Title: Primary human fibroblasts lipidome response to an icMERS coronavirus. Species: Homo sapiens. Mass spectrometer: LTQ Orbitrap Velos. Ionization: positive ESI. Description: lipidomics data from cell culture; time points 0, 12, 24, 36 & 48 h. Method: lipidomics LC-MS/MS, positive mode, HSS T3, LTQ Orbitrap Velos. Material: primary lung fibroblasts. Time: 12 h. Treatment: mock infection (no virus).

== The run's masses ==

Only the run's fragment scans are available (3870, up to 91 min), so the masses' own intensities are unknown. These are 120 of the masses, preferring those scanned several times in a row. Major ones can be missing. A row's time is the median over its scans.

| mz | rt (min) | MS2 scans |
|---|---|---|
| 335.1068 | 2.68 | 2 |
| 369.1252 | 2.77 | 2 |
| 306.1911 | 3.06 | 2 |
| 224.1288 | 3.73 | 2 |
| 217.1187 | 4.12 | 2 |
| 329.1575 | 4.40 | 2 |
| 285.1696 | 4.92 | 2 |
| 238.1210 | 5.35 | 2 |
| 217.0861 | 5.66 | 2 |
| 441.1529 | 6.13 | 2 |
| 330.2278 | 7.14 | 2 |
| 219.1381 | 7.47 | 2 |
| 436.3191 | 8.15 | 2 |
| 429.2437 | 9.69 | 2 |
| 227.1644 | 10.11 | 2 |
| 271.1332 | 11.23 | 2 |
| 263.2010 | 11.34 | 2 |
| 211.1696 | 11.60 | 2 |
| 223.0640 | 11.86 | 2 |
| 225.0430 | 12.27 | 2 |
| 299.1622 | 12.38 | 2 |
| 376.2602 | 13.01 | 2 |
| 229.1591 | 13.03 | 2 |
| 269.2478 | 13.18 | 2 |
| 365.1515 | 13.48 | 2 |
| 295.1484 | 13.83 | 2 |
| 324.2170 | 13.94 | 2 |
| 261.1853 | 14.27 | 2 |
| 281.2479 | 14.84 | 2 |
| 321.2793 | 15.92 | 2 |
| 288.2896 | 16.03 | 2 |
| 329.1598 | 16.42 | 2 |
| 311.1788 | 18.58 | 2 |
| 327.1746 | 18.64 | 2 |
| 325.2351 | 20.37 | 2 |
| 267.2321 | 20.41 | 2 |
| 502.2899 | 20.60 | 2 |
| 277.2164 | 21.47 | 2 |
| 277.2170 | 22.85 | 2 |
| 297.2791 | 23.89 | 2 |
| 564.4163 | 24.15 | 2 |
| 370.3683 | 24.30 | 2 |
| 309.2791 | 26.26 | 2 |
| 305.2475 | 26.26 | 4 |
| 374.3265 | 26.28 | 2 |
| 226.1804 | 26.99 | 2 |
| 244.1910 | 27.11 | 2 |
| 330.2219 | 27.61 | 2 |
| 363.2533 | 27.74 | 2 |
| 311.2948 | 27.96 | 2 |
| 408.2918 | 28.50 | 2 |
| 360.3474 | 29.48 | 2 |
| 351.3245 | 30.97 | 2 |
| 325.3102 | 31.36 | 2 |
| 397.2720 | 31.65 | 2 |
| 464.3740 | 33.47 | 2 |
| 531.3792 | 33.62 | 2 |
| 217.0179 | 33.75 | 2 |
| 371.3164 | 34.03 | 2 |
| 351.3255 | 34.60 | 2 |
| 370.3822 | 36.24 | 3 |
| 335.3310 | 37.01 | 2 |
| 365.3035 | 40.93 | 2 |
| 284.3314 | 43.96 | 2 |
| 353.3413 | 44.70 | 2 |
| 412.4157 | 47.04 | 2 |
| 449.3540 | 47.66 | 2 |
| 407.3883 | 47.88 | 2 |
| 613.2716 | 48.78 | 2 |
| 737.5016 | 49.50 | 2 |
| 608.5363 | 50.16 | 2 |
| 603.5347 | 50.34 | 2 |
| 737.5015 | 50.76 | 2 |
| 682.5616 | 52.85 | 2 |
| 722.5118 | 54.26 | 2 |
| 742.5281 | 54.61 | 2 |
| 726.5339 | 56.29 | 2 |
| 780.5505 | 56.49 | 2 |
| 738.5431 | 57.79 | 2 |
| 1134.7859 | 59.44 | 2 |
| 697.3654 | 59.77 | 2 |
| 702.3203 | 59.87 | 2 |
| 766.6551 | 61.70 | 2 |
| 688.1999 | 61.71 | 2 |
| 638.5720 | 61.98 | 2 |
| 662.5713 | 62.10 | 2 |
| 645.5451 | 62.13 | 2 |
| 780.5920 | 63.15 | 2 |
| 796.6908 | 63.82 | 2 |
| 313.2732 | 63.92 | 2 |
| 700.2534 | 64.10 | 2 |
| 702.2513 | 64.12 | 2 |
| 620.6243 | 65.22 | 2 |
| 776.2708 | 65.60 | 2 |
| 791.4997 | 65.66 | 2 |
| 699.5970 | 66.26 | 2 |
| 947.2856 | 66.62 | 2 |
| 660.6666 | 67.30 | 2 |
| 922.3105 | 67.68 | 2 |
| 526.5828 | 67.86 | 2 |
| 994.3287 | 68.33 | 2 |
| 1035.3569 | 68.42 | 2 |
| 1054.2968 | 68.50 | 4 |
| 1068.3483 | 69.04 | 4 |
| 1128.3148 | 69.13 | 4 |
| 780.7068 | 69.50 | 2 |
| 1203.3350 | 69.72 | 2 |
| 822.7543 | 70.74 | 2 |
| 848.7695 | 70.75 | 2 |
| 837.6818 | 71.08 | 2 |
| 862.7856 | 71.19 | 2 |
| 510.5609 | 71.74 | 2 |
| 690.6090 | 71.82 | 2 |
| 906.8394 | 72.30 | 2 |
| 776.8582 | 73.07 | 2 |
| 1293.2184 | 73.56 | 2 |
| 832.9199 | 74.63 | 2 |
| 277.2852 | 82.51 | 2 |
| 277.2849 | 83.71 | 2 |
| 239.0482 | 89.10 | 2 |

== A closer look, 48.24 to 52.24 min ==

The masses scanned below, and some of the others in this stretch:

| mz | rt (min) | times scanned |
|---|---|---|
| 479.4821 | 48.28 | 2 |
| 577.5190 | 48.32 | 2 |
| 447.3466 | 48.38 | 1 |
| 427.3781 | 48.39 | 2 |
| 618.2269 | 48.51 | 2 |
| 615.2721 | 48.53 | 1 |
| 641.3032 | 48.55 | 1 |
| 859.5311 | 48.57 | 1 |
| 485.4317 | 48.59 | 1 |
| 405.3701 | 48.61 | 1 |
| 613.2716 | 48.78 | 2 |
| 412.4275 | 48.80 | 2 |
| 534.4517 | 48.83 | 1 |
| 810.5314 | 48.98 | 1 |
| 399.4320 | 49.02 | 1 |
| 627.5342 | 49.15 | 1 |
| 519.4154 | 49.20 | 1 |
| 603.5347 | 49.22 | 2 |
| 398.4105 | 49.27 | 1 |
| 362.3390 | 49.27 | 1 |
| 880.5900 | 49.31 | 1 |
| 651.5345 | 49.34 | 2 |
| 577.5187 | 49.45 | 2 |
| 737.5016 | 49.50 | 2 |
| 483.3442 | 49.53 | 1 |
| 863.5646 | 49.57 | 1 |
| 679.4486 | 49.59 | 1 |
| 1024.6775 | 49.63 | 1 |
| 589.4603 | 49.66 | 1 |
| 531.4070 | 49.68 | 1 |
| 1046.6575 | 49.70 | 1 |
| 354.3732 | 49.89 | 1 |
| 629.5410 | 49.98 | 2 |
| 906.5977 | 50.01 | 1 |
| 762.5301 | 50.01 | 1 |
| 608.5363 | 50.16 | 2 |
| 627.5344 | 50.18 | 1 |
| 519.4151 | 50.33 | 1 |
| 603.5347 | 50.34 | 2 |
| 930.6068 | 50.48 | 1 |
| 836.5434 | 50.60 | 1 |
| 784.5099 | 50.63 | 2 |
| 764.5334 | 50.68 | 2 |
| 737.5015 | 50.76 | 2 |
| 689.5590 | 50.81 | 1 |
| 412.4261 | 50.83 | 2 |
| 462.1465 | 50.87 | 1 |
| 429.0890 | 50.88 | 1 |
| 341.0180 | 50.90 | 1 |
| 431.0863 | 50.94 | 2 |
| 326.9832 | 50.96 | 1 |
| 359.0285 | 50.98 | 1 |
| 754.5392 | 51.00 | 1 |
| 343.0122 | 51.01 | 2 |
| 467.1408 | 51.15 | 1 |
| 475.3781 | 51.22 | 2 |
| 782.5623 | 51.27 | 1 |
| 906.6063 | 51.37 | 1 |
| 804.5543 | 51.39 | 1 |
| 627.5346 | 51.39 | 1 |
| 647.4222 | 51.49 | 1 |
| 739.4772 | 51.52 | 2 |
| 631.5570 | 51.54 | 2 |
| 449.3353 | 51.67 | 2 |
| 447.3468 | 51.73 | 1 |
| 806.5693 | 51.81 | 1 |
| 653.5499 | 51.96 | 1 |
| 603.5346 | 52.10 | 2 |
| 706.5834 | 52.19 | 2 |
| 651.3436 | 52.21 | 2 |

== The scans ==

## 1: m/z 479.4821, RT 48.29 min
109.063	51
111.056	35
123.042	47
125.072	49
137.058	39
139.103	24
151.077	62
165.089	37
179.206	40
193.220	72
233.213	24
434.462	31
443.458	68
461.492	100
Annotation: Neutral losses: CH3NO to 434.462. By mass alone: 111.056 C5H7N2O+.

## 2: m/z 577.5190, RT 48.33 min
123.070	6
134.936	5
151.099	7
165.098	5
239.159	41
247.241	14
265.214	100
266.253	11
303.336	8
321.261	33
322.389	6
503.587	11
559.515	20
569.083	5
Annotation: Best ion formula, uncertain: C37H69O4+.

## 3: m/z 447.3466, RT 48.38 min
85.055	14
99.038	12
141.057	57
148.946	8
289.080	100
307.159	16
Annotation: Best ion formula, uncertain: C28H47O4+. This scan alone may not settle the call. Some main peaks are unassigned, so the spectrum may be mixed.

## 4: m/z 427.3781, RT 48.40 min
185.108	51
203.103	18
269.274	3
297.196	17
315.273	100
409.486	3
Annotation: Ion formula C26H51O4+; adduct and structure open. This scan alone may not settle the call. Some main peaks are unassigned, so the spectrum may be mixed.

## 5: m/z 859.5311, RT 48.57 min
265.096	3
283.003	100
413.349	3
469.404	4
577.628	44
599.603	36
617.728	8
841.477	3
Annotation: Ion formula C43H81NaO13P+; adduct and structure open. This scan alone may not settle the call.

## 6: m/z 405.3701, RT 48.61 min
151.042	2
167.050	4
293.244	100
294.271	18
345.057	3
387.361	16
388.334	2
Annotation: Tentative formulas, best first: C22H49N2O4+, score 0.15. Neutral losses: H2O to 387.361.

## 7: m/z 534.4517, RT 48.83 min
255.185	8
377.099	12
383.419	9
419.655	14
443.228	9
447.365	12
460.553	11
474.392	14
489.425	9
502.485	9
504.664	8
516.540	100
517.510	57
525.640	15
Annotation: Best ion formula, uncertain: C33H60NO4+. This scan alone may not settle the call. Some main peaks are unassigned, so the spectrum may be mixed.

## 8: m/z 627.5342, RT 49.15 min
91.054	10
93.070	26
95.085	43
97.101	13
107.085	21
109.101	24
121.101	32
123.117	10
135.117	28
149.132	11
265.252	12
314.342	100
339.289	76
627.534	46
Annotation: Best ion formula, uncertain: C41H71O4+.

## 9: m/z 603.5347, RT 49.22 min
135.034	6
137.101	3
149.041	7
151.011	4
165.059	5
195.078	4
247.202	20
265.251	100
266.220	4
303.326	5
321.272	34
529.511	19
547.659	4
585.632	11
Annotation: Ion formula C39H71O4+; adduct and structure open. This scan alone may not settle the call.

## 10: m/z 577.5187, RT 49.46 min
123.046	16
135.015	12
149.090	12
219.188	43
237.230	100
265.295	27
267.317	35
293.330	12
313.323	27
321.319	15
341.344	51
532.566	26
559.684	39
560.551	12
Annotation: Ion formula C37H69O4+; adduct and structure open. This scan alone may not settle the call.

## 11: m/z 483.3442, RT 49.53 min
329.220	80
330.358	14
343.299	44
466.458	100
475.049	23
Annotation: Best ion formula, uncertain: C29H48NaO4+. Another ion of the same compound would help confirm this.

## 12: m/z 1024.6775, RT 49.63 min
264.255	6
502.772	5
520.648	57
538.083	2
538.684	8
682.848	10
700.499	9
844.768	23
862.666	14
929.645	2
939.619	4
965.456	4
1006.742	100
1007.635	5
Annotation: Best ion formula, uncertain: C52H98NO18+. This scan alone may not settle the call. Some main peaks are unassigned, so the spectrum may be mixed.

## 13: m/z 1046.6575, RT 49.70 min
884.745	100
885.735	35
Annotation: Best ion formula, uncertain: C52H97NNaO18+. This scan alone may not settle the call.

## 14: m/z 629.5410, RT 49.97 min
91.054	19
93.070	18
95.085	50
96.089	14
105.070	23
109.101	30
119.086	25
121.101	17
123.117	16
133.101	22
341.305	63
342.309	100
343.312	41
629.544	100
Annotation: Best ion formula, uncertain: C41H71O4+. What was isolated is the M+2 isotope of that ion.

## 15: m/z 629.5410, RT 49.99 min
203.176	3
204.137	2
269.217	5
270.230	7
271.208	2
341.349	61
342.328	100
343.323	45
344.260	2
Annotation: Best ion formula, uncertain: C41H71O4+. What was isolated is the M+2 isotope of that ion.

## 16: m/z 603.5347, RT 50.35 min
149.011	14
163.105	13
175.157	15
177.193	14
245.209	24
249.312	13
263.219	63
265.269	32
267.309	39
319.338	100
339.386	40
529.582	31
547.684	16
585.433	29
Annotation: Best ion formula, uncertain: C39H71O4+. This scan alone may not settle the call.

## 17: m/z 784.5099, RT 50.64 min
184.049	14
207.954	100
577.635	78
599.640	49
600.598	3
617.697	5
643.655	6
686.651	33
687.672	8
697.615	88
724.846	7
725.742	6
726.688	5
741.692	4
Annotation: Best ion formula, uncertain: C40H76NNaO10P+. Another ion of the same compound would help confirm this. Some main peaks are unassigned, so the spectrum may be mixed.

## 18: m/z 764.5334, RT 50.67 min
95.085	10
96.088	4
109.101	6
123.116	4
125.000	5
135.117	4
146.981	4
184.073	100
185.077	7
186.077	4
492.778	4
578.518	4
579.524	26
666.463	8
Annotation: By mass alone: 109.101 C8H13+, 95.085 C7H11+.

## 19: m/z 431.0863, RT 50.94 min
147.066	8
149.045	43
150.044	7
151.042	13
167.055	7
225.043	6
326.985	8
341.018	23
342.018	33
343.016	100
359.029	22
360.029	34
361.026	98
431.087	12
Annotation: Reads as metal adduct ion.

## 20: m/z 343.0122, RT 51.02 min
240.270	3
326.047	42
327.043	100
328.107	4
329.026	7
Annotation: Reads as inorganic or metal-containing ion. This scan alone may not settle the call.

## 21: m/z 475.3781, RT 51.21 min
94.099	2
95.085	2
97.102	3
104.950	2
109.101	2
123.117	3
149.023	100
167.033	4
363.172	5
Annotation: Ion C30H51O4+, likely [M+H]+ of C30H50O4; structure open.

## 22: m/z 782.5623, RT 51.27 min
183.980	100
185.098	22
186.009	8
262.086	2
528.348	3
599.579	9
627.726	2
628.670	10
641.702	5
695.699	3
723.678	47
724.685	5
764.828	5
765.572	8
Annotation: Best ion formula, uncertain: C42H82NNaO8P+. Another ion of the same compound would help confirm this.

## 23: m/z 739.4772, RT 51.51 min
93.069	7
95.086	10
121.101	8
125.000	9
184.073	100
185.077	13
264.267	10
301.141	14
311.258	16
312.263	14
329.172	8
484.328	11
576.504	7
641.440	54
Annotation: By mass alone: 121.101 C9H13+, 95.086 C7H11+, 93.069 C7H9+.

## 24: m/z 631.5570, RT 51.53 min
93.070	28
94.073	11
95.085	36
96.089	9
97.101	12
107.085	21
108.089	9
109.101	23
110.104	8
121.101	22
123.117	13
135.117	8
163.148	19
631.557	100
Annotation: Tentative formulas, best first: C41H76O2P+, score 0.51; C43H71N2O+, score 0.48. The first would be C41H75O2P as [M+H]+. By mass alone: 121.101 C9H13+, 109.101 C8H13+, 107.085 C8H11+, 95.085 C7H11+, 93.070 C7H9+.

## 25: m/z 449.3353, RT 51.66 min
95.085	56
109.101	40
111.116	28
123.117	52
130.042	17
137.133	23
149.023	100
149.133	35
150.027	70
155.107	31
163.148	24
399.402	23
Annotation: By mass alone: 155.107 C9H15O2+, 149.133 C11H17+, 123.117 C9H15+, 109.101 C8H13+, 95.085 C7H11+.

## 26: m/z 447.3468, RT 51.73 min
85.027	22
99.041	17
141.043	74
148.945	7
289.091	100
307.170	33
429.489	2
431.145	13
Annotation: Best ion formula, uncertain: C28H47O4+. This scan alone may not settle the call. Some main peaks are unassigned, so the spectrum may be mixed.

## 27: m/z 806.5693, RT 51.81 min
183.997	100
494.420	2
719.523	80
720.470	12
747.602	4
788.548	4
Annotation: Best ion formula, uncertain: C46H81NO8P+. This scan alone may not settle the call. Some main peaks are unassigned, so the spectrum may be mixed.

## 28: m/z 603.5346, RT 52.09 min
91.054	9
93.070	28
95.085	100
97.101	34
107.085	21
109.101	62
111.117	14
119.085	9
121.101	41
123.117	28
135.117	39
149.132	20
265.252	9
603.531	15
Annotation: Ion C39H71O4+, likely [M+H-H2O]+ of C39H72O5; structure open. Class: Glycerolipids.

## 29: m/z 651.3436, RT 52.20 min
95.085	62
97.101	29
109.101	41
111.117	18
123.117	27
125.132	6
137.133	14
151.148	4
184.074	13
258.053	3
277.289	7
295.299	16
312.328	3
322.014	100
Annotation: By mass alone: 123.117 C9H15+, 111.117 C8H15+, 109.101 C8H13+, 97.101 C7H13+, 95.085 C7H11+.

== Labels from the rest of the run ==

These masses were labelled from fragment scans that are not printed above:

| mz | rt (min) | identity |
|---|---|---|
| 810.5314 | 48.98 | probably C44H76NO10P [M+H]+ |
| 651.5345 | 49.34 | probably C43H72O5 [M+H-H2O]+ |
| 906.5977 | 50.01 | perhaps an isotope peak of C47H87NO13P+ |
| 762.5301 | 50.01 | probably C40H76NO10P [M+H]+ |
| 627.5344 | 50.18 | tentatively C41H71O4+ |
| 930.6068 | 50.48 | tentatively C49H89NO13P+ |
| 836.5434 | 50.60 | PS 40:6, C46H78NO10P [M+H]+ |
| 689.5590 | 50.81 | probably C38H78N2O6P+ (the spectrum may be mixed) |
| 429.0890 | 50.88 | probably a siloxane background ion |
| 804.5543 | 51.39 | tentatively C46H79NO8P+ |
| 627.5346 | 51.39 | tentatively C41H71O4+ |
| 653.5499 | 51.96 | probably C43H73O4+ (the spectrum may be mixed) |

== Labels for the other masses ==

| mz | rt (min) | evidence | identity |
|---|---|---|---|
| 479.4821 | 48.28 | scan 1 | unlabelled |
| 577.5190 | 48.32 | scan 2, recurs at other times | tentatively C37H69O4+ (perhaps background, or a peak's tail) |
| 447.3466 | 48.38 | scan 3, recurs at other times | tentatively C28H47O4+ (the spectrum may be mixed) (perhaps background, or a peak's tail) |
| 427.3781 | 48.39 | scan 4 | probably C26H51O4+ (the spectrum may be mixed) |
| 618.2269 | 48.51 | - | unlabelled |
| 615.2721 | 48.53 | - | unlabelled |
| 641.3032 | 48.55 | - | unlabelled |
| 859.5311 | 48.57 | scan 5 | probably C43H81NaO13P+ |
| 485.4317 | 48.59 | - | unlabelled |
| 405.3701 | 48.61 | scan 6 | unlabelled |
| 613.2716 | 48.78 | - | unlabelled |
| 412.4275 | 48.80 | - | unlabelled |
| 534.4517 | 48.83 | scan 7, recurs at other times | tentatively C33H60NO4+ (the spectrum may be mixed) (perhaps background, or a peak's tail) |
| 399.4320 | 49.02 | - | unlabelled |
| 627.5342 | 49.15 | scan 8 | tentatively C41H71O4+ |
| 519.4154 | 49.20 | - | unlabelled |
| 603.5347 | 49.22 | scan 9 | probably C39H71O4+ |
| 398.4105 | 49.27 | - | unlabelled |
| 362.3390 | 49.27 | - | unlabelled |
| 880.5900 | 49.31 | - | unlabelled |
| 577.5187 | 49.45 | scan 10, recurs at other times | probably C37H69O4+ (perhaps background, or a peak's tail) |
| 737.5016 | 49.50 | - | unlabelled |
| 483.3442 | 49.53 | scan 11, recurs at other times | tentatively C29H48NaO4+ (perhaps background, or a peak's tail) |
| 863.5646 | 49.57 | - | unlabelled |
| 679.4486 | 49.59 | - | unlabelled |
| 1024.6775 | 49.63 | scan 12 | tentatively C52H98NO18+ (the spectrum may be mixed) |
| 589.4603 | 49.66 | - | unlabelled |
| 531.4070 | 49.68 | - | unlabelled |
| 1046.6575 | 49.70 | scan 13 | tentatively C52H97NNaO18+ |
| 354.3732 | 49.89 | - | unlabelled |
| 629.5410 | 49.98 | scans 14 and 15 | perhaps an isotope peak of C41H71O4+ |
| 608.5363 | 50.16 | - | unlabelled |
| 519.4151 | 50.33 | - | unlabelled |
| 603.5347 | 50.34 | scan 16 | tentatively C39H71O4+ |
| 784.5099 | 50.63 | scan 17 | tentatively C40H76NNaO10P+ (the spectrum may be mixed) |
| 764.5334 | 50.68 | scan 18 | unlabelled |
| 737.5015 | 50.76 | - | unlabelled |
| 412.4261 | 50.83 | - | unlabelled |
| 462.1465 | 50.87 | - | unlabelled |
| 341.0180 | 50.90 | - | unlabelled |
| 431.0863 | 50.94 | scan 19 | probably a metal adduct ion |
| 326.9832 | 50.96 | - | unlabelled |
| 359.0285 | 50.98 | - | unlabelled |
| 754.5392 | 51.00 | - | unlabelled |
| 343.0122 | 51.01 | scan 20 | probably an inorganic or metal-containing ion |
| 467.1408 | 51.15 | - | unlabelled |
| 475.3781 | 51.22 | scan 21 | probably C30H50O4 [M+H]+ |
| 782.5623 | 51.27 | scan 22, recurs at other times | tentatively C42H82NNaO8P+ (perhaps background, or a peak's tail) |
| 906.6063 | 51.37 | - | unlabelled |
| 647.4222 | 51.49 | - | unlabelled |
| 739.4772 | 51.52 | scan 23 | unlabelled |
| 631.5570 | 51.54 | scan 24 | unlabelled |
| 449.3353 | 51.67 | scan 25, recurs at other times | unlabelled (perhaps background, or a peak's tail) |
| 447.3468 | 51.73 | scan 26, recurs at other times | tentatively C28H47O4+ (the spectrum may be mixed) (perhaps background, or a peak's tail) |
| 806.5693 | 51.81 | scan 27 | tentatively C46H81NO8P+ (the spectrum may be mixed) |
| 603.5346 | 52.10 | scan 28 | probably C39H72O5 [M+H-H2O]+ |
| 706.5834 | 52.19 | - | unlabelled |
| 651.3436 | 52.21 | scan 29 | unlabelled |